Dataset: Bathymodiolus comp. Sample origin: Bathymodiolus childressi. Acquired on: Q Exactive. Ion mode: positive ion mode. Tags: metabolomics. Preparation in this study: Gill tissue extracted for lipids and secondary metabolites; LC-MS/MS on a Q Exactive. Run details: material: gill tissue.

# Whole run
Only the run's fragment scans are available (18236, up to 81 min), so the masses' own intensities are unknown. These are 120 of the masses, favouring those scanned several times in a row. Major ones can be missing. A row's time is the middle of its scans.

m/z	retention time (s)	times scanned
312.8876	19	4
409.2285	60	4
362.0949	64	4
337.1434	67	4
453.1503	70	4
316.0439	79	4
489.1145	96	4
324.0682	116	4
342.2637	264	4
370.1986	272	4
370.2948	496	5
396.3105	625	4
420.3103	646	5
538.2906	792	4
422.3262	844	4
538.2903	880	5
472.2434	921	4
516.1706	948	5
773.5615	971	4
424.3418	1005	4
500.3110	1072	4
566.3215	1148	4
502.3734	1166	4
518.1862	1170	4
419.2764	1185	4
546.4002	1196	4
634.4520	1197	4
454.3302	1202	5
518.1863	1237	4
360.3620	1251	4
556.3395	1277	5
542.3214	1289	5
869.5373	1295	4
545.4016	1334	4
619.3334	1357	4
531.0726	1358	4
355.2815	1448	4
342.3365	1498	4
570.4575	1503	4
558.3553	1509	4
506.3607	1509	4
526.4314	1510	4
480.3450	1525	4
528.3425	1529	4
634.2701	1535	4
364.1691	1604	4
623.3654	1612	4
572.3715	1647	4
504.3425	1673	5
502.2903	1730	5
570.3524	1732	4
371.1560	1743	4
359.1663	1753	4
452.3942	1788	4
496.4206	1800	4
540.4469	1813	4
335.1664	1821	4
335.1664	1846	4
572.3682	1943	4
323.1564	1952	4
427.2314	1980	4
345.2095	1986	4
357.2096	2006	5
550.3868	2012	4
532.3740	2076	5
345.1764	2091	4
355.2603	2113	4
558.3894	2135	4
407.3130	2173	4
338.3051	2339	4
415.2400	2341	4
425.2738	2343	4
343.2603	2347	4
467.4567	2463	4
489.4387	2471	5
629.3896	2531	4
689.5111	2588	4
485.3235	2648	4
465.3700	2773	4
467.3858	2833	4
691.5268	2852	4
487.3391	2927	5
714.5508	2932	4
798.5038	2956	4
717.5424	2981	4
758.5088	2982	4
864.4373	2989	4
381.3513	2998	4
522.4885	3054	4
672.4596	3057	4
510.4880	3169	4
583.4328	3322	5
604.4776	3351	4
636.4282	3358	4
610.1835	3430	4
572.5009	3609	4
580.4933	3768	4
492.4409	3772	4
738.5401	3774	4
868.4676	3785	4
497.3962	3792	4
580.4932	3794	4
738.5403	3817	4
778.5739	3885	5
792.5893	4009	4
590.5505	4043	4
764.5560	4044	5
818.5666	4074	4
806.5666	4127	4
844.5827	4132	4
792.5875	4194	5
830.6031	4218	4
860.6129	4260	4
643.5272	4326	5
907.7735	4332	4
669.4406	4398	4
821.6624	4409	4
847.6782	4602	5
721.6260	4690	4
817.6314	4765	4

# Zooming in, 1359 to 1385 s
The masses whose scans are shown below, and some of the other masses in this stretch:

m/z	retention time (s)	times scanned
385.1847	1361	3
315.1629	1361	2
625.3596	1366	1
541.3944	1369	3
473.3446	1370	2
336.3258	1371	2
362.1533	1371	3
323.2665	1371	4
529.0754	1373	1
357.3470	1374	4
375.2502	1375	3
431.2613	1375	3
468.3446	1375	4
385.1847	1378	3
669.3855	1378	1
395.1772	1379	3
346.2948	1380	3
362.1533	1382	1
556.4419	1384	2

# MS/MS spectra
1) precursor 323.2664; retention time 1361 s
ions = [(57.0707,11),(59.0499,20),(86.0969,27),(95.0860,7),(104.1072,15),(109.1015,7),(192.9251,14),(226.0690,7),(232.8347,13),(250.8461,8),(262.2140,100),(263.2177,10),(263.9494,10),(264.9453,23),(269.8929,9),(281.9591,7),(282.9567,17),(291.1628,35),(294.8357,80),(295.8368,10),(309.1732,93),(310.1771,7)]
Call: By mass alone: 109.1015 C8H13+, 104.1072 C5H14NO+, 95.0860 C7H11+, 86.0969 C5H12N+. Commonly read as 86.0969 (leucine or isoleucine immonium), though other structures fit.

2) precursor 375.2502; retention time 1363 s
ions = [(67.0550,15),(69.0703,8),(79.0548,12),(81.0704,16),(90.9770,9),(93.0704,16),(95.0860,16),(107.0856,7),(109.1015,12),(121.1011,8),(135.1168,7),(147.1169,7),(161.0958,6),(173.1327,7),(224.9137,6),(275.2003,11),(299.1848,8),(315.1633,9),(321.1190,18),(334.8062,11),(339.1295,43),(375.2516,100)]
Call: Likely formula C21H36O4 ([M+Na]+, ion C21H36NaO4+). This ion alone may not settle the call.
Annotated peaks:
67.0550: C5H7+
69.0703: C5H9+
79.0548: C6H7+
81.0704: C6H9+
93.0704: C7H9+
95.0860: C7H11+
107.0856: C8H11+
109.1015: C8H13+
121.1011: C9H13+
135.1168: C10H15+
147.1169: C11H15+
161.0958: C11H13O+
173.1327: C13H17+
375.2516: precursor

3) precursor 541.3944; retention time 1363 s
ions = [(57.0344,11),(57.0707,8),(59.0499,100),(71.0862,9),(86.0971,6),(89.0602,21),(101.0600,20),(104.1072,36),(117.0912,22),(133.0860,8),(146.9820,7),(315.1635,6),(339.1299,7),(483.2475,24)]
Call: [M+H]+ of C27H56O10; probably PPG (9), CC(O)COC(C)COC(C)COC(C)COC(C)COC(C)COC(C)COC(C)COC(C)CO or a near isomer.
Annotated peaks:
57.0344: C3H5O+
57.0707: C4H9+
59.0499: C3H7O+
71.0862: C5H11+
89.0602: C4H9O2+
101.0600: C5H9O2+
117.0912: C6H13O2+
133.0860: C6H13O3+
Possible structures for C27H56O10 [M+H]+ (probability):
PPG (9), CC(O)COC(C)COC(C)COC(C)COC(C)COC(C)COC(C)COC(C)COC(C)CO: 0.37
not listed: 0.63

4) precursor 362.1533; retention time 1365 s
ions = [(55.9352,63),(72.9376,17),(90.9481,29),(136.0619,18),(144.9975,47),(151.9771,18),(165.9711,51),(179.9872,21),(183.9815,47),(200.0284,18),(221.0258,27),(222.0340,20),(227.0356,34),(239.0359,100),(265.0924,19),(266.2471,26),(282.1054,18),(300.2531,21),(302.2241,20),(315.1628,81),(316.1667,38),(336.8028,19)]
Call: Likely iron adduct ion: FeC17H28N3O2+.

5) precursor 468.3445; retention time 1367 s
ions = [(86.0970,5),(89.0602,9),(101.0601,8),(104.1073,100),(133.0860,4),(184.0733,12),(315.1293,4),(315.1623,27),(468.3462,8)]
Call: Likely the lipid LPC O-15:0 (C23H50NO6P, [M+H]+).
Annotated peaks:
86.0970: C5H12N+
101.0601: C5H9O2+
104.1073: C5H14NO+
184.0733: C5H15NO4P+
468.3462: precursor

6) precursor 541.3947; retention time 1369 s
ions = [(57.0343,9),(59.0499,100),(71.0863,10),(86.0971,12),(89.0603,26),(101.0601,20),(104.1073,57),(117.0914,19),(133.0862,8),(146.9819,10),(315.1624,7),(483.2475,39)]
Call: By mass alone: 133.0862 C6H13O3+, 117.0914 C6H13O2+, 104.1073 C5H14NO+, 101.0601 C5H9O2+, 89.0603 C4H9O2+, 86.0971 C5H12N+, 71.0863 C5H11+. Commonly read as 104.1073 (choline), 89.0603 (polyethylene glycol unit), though other structures fit.

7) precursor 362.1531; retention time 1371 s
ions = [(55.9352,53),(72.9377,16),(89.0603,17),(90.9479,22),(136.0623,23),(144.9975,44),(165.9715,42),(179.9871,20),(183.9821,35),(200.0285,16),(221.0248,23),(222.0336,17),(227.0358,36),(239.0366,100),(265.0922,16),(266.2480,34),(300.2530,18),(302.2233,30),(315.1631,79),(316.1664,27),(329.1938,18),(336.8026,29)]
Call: Likely iron adduct ion: FeC17H28N3O2+.

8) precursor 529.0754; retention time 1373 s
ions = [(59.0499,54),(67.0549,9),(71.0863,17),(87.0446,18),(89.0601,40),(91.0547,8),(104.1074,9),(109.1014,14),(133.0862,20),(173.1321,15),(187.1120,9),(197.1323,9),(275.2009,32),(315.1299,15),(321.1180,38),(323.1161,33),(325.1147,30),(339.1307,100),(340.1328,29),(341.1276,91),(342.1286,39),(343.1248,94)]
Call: By mass alone: 133.0862 C6H13O3+, 109.1014 C8H13+, 104.1074 C5H14NO+, 91.0547 C7H7+, 89.0601 C4H9O2+, 87.0446 C4H7O2+, 71.0863 C5H11+, 67.0549 C5H7+. Commonly read as 133.0862 (polyethylene glycol unit), 89.0601 (polyethylene glycol unit), though other structures fit.

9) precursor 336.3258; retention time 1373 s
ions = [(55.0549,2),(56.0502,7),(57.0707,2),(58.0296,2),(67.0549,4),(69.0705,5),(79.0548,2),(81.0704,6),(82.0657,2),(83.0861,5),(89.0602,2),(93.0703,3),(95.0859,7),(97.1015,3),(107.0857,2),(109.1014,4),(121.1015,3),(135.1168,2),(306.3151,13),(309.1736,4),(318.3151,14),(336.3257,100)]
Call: Ion formula C22H42NO+; adduct and structure open.
Annotated peaks:
55.0549: C4H7+
56.0502: C3H6N+
57.0707: C4H9+
58.0296: C2H4NO+
67.0549: C5H7+
69.0705: C5H9+
79.0548: C6H7+
81.0704: C6H9+
82.0657: C5H8N+
83.0861: C6H11+
93.0703: C7H9+
95.0859: C7H11+
97.1015: C7H13+
107.0857: C8H11+
109.1014: C8H13+
121.1015: C9H13+
135.1168: C10H15+
336.3257: precursor

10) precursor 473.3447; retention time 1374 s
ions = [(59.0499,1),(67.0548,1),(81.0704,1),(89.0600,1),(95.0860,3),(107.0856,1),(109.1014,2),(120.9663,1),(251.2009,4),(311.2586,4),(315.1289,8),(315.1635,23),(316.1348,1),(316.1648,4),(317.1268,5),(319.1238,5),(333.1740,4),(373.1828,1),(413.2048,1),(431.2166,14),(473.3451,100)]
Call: Tentative composition C24H50NaO7+. This ion alone may not settle the call.

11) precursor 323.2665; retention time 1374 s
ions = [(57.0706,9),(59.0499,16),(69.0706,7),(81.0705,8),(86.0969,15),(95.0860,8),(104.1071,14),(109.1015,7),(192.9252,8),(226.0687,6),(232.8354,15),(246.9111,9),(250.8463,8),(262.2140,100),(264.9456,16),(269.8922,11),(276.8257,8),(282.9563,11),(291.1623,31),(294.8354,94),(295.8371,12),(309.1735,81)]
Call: By mass alone: 109.1015 C8H13+, 104.1071 C5H14NO+, 95.0860 C7H11+, 86.0969 C5H12N+, 81.0705 C6H9+, 69.0706 C5H9+, 57.0706 C4H9+.

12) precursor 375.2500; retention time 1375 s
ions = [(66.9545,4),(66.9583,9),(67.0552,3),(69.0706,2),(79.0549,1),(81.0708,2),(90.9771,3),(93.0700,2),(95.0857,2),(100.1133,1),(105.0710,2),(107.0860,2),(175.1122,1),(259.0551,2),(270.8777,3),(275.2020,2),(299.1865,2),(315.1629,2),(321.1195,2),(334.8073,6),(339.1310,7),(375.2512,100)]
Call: Tentative composition C21H36NaO4+. This ion alone may not settle the call.

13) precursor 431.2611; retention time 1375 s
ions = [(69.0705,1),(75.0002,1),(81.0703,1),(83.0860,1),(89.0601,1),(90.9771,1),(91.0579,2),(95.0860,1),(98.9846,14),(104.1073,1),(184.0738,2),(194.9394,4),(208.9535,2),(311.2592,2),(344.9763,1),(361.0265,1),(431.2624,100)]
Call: By mass alone: 104.1073 C5H14NO+, 89.0601 C4H9O2+, 69.0705 C5H9+. Ranked ion formulas (unconfirmed): C20H40NaO8+ 0.09.

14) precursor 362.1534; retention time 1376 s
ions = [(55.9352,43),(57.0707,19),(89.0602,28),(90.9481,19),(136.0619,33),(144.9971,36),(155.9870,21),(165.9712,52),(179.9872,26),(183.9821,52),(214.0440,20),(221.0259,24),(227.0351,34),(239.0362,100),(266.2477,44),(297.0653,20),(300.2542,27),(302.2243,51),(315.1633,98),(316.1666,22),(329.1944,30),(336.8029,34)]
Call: Likely iron adduct ion: FeC17H28N3O2+.

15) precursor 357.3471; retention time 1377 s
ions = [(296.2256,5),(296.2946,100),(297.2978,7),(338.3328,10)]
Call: Tentative composition C21H45N2O2+.

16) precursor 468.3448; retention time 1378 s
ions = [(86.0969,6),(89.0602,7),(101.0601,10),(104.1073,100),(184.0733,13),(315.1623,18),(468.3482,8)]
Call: Likely the lipid LPC O-15:0 (C23H50NO6P, [M+H]+).
Annotated peaks:
86.0969: C5H12N+
101.0601: C5H9O2+
104.1073: C5H14NO+
184.0733: C5H15NO4P+
468.3482: precursor

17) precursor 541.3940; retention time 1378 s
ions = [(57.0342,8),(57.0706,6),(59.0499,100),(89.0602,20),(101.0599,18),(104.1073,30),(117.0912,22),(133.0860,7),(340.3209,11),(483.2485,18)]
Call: [M+H]+ of C27H56O10; probably PPG (9), CC(O)COC(C)COC(C)COC(C)COC(C)COC(C)COC(C)COC(C)COC(C)CO or a near isomer.
Annotated peaks:
57.0342: C3H5O+
57.0706: C4H9+
59.0499: C3H7O+
89.0602: C4H9O2+
101.0599: C5H9O2+
117.0912: C6H13O2+
133.0860: C6H13O3+
Possible structures for C27H56O10 [M+H]+ (probability):
PPG (9), CC(O)COC(C)COC(C)COC(C)COC(C)COC(C)COC(C)COC(C)COC(C)CO: 0.38
not listed: 0.62

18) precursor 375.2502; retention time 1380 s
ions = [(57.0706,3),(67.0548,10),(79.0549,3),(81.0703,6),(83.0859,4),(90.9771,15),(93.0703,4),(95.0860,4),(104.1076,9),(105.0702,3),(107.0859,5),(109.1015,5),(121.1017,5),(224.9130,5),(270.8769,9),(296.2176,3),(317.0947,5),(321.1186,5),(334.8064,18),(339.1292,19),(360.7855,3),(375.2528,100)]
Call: By mass alone: 121.1017 C9H13+, 109.1015 C8H13+, 107.0859 C8H11+, 105.0702 C8H9+, 104.1076 C5H14NO+, 95.0860 C7H11+, 93.0703 C7H9+, 83.0859 C6H11+, 81.0703 C6H9+, 79.0549 C6H7+, 67.0548 C5H7+. Commonly read as 104.1076 (choline), though other structures fit.

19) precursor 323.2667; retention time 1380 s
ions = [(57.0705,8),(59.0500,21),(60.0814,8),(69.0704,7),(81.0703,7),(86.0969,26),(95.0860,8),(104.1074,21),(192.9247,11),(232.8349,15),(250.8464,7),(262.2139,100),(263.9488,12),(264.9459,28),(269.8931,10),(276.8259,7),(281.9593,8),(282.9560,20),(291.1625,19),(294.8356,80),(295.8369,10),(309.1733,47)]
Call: By mass alone: 104.1074 C5H14NO+, 95.0860 C7H11+, 86.0969 C5H12N+, 81.0703 C6H9+, 69.0704 C5H9+, 60.0814 C3H10N+, 57.0705 C4H9+. Commonly read as 104.1074 (choline), 86.0969 (leucine or isoleucine immonium), though other structures fit.

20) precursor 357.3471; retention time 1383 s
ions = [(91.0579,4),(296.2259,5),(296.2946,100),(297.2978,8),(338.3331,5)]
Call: Tentative composition C21H45N2O2+.

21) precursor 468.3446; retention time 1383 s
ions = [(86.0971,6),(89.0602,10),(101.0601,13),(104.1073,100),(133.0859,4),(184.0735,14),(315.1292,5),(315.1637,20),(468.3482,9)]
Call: Likely the lipid LPC O-15:0 (C23H50NO6P, [M+H]+).
Annotated peaks:
86.0971: C5H12N+
101.0601: C5H9O2+
104.1073: C5H14NO+
184.0735: C5H15NO4P+
468.3482: precursor

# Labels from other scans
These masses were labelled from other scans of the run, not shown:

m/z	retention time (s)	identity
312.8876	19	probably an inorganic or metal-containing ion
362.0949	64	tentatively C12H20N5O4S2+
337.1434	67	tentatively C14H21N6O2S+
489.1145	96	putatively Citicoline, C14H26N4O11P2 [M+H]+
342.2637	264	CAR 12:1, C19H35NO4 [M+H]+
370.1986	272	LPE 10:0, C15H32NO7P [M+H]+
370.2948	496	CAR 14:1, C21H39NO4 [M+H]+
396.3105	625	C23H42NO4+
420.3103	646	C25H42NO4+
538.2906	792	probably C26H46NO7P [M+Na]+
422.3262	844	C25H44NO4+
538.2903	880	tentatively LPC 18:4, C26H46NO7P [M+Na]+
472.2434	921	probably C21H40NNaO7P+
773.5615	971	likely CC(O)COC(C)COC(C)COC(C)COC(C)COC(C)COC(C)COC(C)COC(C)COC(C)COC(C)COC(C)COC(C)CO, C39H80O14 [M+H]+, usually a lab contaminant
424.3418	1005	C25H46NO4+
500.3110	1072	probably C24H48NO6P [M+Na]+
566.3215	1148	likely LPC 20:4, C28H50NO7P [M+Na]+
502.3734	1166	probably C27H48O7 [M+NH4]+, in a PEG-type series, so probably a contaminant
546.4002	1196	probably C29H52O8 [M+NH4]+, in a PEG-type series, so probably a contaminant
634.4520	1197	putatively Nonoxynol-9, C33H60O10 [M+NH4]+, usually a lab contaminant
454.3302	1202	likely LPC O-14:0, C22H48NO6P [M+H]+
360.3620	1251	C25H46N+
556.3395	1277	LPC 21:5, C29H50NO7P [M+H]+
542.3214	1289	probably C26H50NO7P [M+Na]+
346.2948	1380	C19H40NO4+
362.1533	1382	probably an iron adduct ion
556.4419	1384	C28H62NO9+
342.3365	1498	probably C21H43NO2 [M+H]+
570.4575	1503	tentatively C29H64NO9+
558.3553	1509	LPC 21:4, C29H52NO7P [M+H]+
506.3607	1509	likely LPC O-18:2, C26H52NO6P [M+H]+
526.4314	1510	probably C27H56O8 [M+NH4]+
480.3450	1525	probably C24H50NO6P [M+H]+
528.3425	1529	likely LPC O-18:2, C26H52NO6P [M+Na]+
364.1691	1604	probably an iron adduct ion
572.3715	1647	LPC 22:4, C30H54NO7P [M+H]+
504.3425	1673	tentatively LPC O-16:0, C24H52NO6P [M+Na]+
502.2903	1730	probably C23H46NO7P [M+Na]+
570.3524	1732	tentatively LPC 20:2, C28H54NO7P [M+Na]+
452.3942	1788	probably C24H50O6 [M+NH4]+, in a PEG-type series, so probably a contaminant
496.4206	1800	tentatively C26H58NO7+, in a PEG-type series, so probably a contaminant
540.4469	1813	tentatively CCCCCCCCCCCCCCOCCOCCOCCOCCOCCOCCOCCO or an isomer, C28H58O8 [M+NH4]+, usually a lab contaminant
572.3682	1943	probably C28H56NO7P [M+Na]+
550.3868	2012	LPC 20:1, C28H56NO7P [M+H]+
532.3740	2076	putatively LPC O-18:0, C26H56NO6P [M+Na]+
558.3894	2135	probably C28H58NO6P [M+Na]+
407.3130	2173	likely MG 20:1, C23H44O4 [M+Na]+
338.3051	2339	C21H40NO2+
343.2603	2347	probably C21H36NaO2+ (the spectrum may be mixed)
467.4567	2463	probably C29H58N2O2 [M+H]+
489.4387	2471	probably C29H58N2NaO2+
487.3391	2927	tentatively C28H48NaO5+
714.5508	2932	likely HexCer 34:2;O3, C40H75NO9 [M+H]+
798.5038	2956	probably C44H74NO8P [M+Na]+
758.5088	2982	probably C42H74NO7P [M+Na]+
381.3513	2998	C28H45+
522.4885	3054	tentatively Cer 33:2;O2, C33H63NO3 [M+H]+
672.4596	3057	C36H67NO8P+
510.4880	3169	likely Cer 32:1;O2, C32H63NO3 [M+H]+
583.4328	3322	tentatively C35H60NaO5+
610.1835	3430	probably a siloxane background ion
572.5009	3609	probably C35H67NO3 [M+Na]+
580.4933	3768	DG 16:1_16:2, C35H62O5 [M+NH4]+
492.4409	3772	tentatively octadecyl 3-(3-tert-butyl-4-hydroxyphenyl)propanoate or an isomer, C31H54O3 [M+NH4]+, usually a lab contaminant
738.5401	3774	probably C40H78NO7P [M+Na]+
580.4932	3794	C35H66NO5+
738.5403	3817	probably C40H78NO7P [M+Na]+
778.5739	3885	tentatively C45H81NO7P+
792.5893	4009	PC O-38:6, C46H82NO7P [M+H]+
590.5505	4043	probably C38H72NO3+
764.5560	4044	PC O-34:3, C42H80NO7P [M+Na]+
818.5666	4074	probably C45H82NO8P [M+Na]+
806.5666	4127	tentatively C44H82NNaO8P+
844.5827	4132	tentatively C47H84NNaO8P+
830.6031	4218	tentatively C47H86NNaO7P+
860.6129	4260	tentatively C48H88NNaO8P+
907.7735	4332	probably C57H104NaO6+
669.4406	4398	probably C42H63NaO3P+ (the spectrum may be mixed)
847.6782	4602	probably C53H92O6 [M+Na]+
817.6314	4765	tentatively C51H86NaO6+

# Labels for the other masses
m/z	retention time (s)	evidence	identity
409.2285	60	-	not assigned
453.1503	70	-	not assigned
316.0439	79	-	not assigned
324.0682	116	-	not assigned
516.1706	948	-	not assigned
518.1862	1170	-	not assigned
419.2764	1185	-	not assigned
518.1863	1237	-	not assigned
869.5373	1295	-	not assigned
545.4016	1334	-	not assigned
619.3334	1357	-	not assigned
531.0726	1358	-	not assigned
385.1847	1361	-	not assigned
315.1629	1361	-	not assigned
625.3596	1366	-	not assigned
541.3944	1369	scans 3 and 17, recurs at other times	likely PPG (9) or an isomer, C27H56O10 [M+H]+, usually a lab contaminant (perhaps background, or a peak's tail)
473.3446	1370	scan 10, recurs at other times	tentatively C24H50NaO7+ (perhaps background, or a peak's tail)
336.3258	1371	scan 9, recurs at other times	C22H42NO+ (perhaps background, or a peak's tail)
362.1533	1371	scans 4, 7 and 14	probably an iron adduct ion
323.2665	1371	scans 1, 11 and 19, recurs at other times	not assigned (perhaps background, or a peak's tail)
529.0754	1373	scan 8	not assigned
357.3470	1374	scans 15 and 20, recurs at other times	tentatively C21H45N2O2+ (perhaps background, or a peak's tail)
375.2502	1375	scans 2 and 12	probably C21H36O4 [M+Na]+
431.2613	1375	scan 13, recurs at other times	not assigned (perhaps background, or a peak's tail)
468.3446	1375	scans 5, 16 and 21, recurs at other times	likely LPC O-15:0, C23H50NO6P [M+H]+ (perhaps background, or a peak's tail)
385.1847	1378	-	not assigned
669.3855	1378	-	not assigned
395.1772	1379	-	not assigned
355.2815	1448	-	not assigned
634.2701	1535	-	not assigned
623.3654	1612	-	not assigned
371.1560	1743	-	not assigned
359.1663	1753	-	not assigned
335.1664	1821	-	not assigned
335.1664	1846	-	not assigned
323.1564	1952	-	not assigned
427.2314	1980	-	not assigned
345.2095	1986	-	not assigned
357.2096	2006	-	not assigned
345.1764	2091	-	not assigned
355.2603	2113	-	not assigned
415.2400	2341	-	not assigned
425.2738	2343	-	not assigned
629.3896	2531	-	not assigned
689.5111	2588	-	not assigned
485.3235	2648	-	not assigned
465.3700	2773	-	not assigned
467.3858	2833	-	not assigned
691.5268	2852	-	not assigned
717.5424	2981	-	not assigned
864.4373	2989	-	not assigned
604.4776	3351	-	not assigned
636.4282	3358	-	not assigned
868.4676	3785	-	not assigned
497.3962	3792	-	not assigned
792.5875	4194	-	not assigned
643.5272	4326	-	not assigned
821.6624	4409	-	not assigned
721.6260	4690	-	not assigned